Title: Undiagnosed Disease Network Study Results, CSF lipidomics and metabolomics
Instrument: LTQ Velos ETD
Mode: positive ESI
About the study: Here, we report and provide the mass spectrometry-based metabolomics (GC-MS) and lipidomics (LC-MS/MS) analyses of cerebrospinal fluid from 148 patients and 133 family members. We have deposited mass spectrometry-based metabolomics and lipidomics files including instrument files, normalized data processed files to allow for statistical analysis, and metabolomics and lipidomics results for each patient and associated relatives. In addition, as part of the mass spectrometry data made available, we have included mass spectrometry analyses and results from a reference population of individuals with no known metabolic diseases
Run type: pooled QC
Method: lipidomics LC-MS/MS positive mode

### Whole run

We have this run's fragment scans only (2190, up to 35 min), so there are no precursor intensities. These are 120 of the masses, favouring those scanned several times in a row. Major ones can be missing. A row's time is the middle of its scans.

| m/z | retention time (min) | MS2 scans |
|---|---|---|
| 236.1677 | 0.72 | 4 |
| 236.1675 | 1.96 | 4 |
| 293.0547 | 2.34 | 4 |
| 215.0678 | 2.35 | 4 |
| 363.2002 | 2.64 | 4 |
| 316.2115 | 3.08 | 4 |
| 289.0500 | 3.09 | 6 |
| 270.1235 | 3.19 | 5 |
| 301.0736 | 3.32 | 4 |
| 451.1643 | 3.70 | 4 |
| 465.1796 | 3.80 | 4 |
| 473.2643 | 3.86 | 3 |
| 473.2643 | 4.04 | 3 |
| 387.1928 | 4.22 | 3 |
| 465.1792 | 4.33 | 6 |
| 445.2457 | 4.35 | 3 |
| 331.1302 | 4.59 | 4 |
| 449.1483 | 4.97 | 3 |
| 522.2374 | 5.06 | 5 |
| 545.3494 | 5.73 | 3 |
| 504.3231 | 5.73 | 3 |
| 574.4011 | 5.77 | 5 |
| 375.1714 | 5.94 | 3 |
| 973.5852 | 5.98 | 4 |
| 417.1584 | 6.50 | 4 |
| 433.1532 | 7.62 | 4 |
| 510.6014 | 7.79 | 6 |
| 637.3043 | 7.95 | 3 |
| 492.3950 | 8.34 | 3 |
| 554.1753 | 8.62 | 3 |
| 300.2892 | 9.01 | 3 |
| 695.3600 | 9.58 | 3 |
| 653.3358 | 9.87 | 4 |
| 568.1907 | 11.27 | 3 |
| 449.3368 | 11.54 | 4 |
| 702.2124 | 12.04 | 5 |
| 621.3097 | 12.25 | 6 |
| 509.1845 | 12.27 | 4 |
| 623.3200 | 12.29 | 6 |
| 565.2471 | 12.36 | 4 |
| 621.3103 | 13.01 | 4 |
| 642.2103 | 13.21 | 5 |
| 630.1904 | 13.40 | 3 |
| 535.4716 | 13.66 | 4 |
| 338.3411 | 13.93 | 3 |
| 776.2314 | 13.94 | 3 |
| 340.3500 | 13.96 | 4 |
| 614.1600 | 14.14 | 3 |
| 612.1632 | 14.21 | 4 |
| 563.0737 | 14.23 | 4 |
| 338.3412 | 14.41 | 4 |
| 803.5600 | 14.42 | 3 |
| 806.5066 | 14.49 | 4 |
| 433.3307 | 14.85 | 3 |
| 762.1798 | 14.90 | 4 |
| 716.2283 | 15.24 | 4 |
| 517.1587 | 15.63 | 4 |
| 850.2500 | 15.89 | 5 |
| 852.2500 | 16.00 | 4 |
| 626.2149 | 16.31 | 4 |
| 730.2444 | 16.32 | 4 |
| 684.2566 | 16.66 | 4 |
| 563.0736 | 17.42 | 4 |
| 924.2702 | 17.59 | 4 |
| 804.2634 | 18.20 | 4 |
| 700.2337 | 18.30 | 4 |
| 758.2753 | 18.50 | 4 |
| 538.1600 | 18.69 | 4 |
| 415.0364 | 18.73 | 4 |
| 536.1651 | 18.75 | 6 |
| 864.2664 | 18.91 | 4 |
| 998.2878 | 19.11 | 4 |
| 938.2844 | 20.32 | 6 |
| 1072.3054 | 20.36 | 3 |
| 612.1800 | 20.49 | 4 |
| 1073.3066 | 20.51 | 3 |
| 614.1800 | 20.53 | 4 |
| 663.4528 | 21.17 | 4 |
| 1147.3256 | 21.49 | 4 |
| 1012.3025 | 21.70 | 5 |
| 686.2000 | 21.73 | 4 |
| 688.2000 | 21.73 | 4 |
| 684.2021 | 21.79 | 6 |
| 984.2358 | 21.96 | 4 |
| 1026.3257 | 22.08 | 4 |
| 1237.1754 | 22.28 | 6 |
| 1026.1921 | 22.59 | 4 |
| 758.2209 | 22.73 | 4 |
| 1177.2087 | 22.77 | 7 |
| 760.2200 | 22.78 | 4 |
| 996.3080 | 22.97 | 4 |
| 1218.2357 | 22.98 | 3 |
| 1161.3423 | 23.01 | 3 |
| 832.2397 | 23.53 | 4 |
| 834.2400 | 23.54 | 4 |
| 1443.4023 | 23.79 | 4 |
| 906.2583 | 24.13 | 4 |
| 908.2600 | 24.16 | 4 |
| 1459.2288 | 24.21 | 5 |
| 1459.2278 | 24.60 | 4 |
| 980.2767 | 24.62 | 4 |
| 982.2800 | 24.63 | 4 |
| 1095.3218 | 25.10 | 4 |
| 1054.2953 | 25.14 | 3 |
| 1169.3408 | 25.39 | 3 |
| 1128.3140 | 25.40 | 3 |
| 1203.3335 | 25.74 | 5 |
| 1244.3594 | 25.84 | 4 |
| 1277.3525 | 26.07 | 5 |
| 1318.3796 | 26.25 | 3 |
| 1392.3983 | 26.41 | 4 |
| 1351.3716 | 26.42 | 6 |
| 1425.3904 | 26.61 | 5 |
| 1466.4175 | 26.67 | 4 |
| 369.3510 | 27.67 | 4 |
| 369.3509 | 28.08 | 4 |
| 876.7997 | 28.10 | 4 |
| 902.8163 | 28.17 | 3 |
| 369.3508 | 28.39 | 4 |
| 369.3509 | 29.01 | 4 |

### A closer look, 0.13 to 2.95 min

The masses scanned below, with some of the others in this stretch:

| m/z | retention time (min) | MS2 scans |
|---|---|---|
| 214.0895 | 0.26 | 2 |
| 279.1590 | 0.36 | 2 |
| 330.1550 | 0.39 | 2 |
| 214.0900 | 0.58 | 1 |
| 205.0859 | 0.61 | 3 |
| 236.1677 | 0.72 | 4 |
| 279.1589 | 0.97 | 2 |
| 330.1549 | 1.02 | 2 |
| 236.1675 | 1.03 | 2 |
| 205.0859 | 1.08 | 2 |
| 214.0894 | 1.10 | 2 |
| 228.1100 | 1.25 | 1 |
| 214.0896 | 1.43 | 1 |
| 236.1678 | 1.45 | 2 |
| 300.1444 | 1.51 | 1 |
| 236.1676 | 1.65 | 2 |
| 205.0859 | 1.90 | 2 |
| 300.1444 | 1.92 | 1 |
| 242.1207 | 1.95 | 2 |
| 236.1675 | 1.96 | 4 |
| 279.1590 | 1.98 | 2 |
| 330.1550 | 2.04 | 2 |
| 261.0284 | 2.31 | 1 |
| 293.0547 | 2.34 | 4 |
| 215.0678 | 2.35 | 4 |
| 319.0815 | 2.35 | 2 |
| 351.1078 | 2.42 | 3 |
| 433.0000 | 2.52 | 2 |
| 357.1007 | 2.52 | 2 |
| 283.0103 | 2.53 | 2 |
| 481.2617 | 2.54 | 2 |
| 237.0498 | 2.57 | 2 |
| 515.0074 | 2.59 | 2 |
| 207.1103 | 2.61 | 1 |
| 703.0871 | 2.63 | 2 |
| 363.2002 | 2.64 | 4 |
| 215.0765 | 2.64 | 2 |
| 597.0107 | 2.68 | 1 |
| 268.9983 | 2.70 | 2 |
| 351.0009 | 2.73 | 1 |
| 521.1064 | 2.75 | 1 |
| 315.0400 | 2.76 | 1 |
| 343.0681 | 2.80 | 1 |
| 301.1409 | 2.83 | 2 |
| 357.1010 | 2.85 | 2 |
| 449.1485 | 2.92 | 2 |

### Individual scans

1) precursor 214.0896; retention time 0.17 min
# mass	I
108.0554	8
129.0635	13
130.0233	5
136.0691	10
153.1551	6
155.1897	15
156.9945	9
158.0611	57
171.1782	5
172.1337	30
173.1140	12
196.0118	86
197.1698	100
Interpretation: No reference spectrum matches. Formula: undetermined.

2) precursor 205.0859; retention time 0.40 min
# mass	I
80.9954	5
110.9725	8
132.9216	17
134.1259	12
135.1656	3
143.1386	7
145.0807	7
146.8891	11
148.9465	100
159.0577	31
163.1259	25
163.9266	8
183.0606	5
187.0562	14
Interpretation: Best ion formula, uncertain: C12H13O3+. This scan alone may not settle the call. Some main peaks are unassigned, so the spectrum may be mixed.

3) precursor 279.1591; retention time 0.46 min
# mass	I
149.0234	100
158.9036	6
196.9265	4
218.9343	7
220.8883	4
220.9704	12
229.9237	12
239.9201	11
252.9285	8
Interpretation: Likely formula C16H22O4 ([M+H]+, ion C16H23O4+). Likely class: Benzene and substituted derivatives. This scan alone may not settle the call.
Assigned peaks: 149.0234 C8H5O3+

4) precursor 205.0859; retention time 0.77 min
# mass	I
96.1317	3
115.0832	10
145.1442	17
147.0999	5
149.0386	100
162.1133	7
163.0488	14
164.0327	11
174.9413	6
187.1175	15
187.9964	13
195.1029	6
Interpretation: Best ion formula, uncertain: C12H13O3+. This scan alone may not settle the call.

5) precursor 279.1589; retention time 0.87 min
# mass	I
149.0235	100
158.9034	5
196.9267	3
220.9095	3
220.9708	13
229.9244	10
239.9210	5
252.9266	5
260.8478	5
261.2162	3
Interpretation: Composition C16H23O4+; not identified further. This scan alone may not settle the call.
Assigned peaks: 149.0235 C8H5O3+

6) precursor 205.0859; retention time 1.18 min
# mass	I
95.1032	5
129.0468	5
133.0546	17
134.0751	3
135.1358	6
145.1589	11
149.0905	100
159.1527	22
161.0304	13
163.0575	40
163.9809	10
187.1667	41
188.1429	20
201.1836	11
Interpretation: Best ion formula, uncertain: C12H13O3+. This scan alone may not settle the call. Some main peaks are unassigned, so the spectrum may be mixed.

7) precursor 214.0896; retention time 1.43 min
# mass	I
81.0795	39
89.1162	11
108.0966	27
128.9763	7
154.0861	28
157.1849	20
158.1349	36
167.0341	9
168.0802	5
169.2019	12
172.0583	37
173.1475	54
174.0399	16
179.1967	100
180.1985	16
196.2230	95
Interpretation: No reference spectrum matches. Formula: undetermined. Low-mass fragments fit 154.0861 C8H12NO2+.

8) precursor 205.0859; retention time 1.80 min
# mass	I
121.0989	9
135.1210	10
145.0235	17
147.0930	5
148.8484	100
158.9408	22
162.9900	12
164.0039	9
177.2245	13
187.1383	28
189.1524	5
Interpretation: Best ion formula, uncertain: C12H13O3+. This scan alone may not settle the call. Some main peaks are unassigned, so the spectrum may be mixed.

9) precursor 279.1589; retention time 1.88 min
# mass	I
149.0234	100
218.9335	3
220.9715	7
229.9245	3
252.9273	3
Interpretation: Likely formula C16H22O4 ([M+H]+, ion C16H23O4+). Likely class: Benzene and substituted derivatives. This scan alone may not settle the call.
Assigned peaks: 149.0234 C8H5O3+
Structure candidates for C16H22O4 [M+H]+, most likely first: Dibutyl phthalate, CCCCOC(=O)c1ccccc1C(=O)OCCCC, p=29%; Diisobutyl phthalate, CC(C)COC(=O)c1ccccc1C(=O)OCC(C)C, p=9%; MEHP, CCCCC(CC)COC(=O)c1ccccc1C(=O)O, p=6%; Octyl hydrogen phthalate, CCCCCCCCOC(=O)c1ccccc1C(=O)O, p=4%; other, p=52%

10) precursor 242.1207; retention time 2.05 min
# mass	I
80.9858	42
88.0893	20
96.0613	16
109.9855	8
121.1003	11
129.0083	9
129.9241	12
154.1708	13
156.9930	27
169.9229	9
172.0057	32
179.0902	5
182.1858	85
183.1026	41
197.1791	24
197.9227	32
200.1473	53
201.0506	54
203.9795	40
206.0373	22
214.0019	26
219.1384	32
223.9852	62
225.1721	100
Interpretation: Best ion formula, uncertain: C12H20NO2S+. This scan alone may not settle the call. Some main peaks are unassigned, so the spectrum may be mixed.

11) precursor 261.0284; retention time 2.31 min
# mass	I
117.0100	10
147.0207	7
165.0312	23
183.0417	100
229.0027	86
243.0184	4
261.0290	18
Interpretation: Likely metal adduct ion.

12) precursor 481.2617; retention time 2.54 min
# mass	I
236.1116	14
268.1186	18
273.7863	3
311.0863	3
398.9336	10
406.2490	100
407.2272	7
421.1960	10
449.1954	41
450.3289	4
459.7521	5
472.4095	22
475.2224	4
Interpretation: Best ion formula, uncertain: C20H42NaO11+. Another ion of the same compound would help confirm this.

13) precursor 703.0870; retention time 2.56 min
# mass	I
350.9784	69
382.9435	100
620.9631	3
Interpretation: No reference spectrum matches. Tentative formulas, best first: C25H29NaO20P+ 0.28; C20H33O23P2+ 0.24.

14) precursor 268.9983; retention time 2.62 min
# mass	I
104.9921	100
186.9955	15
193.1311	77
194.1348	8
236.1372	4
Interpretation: Likely salt cluster ion: C6H9O6Na4+. This scan alone may not settle the call.

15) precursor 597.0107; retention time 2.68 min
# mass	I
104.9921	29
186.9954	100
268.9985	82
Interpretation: Likely salt cluster ion: C14H21O14Na8+.

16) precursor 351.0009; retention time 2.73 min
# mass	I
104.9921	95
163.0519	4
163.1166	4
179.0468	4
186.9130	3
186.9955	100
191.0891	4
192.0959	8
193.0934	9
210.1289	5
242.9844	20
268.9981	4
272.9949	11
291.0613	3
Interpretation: Likely salt cluster ion: C8H12O8Na5+.

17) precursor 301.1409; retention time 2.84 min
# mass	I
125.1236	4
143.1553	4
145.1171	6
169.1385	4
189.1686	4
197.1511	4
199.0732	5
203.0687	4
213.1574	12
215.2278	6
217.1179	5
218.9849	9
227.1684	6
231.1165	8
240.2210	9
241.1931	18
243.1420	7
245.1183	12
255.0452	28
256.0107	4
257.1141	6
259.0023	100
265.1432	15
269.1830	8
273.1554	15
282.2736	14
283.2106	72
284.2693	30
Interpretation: Best ion formula, uncertain: C16H22NaO4+. This scan alone may not settle the call.

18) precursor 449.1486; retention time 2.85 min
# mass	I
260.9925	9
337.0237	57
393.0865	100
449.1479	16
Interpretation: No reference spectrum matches. Tentative formulas, best first: C19H31O8P2+ 0.34. Precursor loses C4H8 to 393.0865.

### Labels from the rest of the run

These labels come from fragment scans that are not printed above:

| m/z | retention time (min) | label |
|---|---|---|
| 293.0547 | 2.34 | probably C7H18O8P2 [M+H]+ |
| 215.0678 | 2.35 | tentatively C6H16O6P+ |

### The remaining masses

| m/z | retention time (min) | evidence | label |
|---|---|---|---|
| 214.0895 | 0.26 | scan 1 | unlabelled |
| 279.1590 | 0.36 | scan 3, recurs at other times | probably C16H22O4 [M+H]+ (perhaps background, or a peak's tail) |
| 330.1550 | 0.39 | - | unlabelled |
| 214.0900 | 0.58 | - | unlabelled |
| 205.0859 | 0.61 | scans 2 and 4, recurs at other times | tentatively C12H13O3+ (the spectrum may be mixed) (perhaps background, or a peak's tail) |
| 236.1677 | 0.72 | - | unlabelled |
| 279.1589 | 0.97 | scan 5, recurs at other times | probably C16H23O4+ (perhaps background, or a peak's tail) |
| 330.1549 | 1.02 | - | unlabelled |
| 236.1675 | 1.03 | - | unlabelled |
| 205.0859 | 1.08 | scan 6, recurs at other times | tentatively C12H13O3+ (the spectrum may be mixed) (perhaps background, or a peak's tail) |
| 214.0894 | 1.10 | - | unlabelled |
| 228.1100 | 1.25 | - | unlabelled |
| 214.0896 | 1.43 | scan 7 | unlabelled |
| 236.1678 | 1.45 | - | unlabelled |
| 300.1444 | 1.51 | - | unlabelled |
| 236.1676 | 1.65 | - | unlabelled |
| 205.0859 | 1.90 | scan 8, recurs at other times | tentatively C12H13O3+ (the spectrum may be mixed) (perhaps background, or a peak's tail) |
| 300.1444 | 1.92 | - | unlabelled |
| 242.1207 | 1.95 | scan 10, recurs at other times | tentatively C12H20NO2S+ (the spectrum may be mixed) (perhaps background, or a peak's tail) |
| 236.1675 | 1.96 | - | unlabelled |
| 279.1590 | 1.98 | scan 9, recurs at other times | probably C16H22O4 [M+H]+ (perhaps background, or a peak's tail) |
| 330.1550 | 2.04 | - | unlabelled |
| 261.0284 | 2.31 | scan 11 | probably a metal adduct ion |
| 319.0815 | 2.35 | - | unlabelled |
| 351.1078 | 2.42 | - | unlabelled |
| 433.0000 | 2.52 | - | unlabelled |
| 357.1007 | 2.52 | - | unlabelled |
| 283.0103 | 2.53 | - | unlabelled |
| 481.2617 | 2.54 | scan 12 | tentatively C20H42NaO11+ |
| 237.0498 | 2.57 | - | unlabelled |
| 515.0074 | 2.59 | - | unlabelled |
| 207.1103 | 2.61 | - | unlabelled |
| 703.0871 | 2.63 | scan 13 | unlabelled |
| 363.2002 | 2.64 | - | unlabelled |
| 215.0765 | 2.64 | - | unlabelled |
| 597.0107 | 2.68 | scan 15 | probably a salt cluster ion |
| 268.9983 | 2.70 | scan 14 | probably a salt cluster ion |
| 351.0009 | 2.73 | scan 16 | probably a salt cluster ion |
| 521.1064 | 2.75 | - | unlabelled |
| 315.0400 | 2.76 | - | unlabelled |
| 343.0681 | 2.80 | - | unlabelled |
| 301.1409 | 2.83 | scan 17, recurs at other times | tentatively C16H22NaO4+ (perhaps background, or a peak's tail) |
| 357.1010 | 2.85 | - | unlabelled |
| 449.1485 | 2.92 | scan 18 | unlabelled |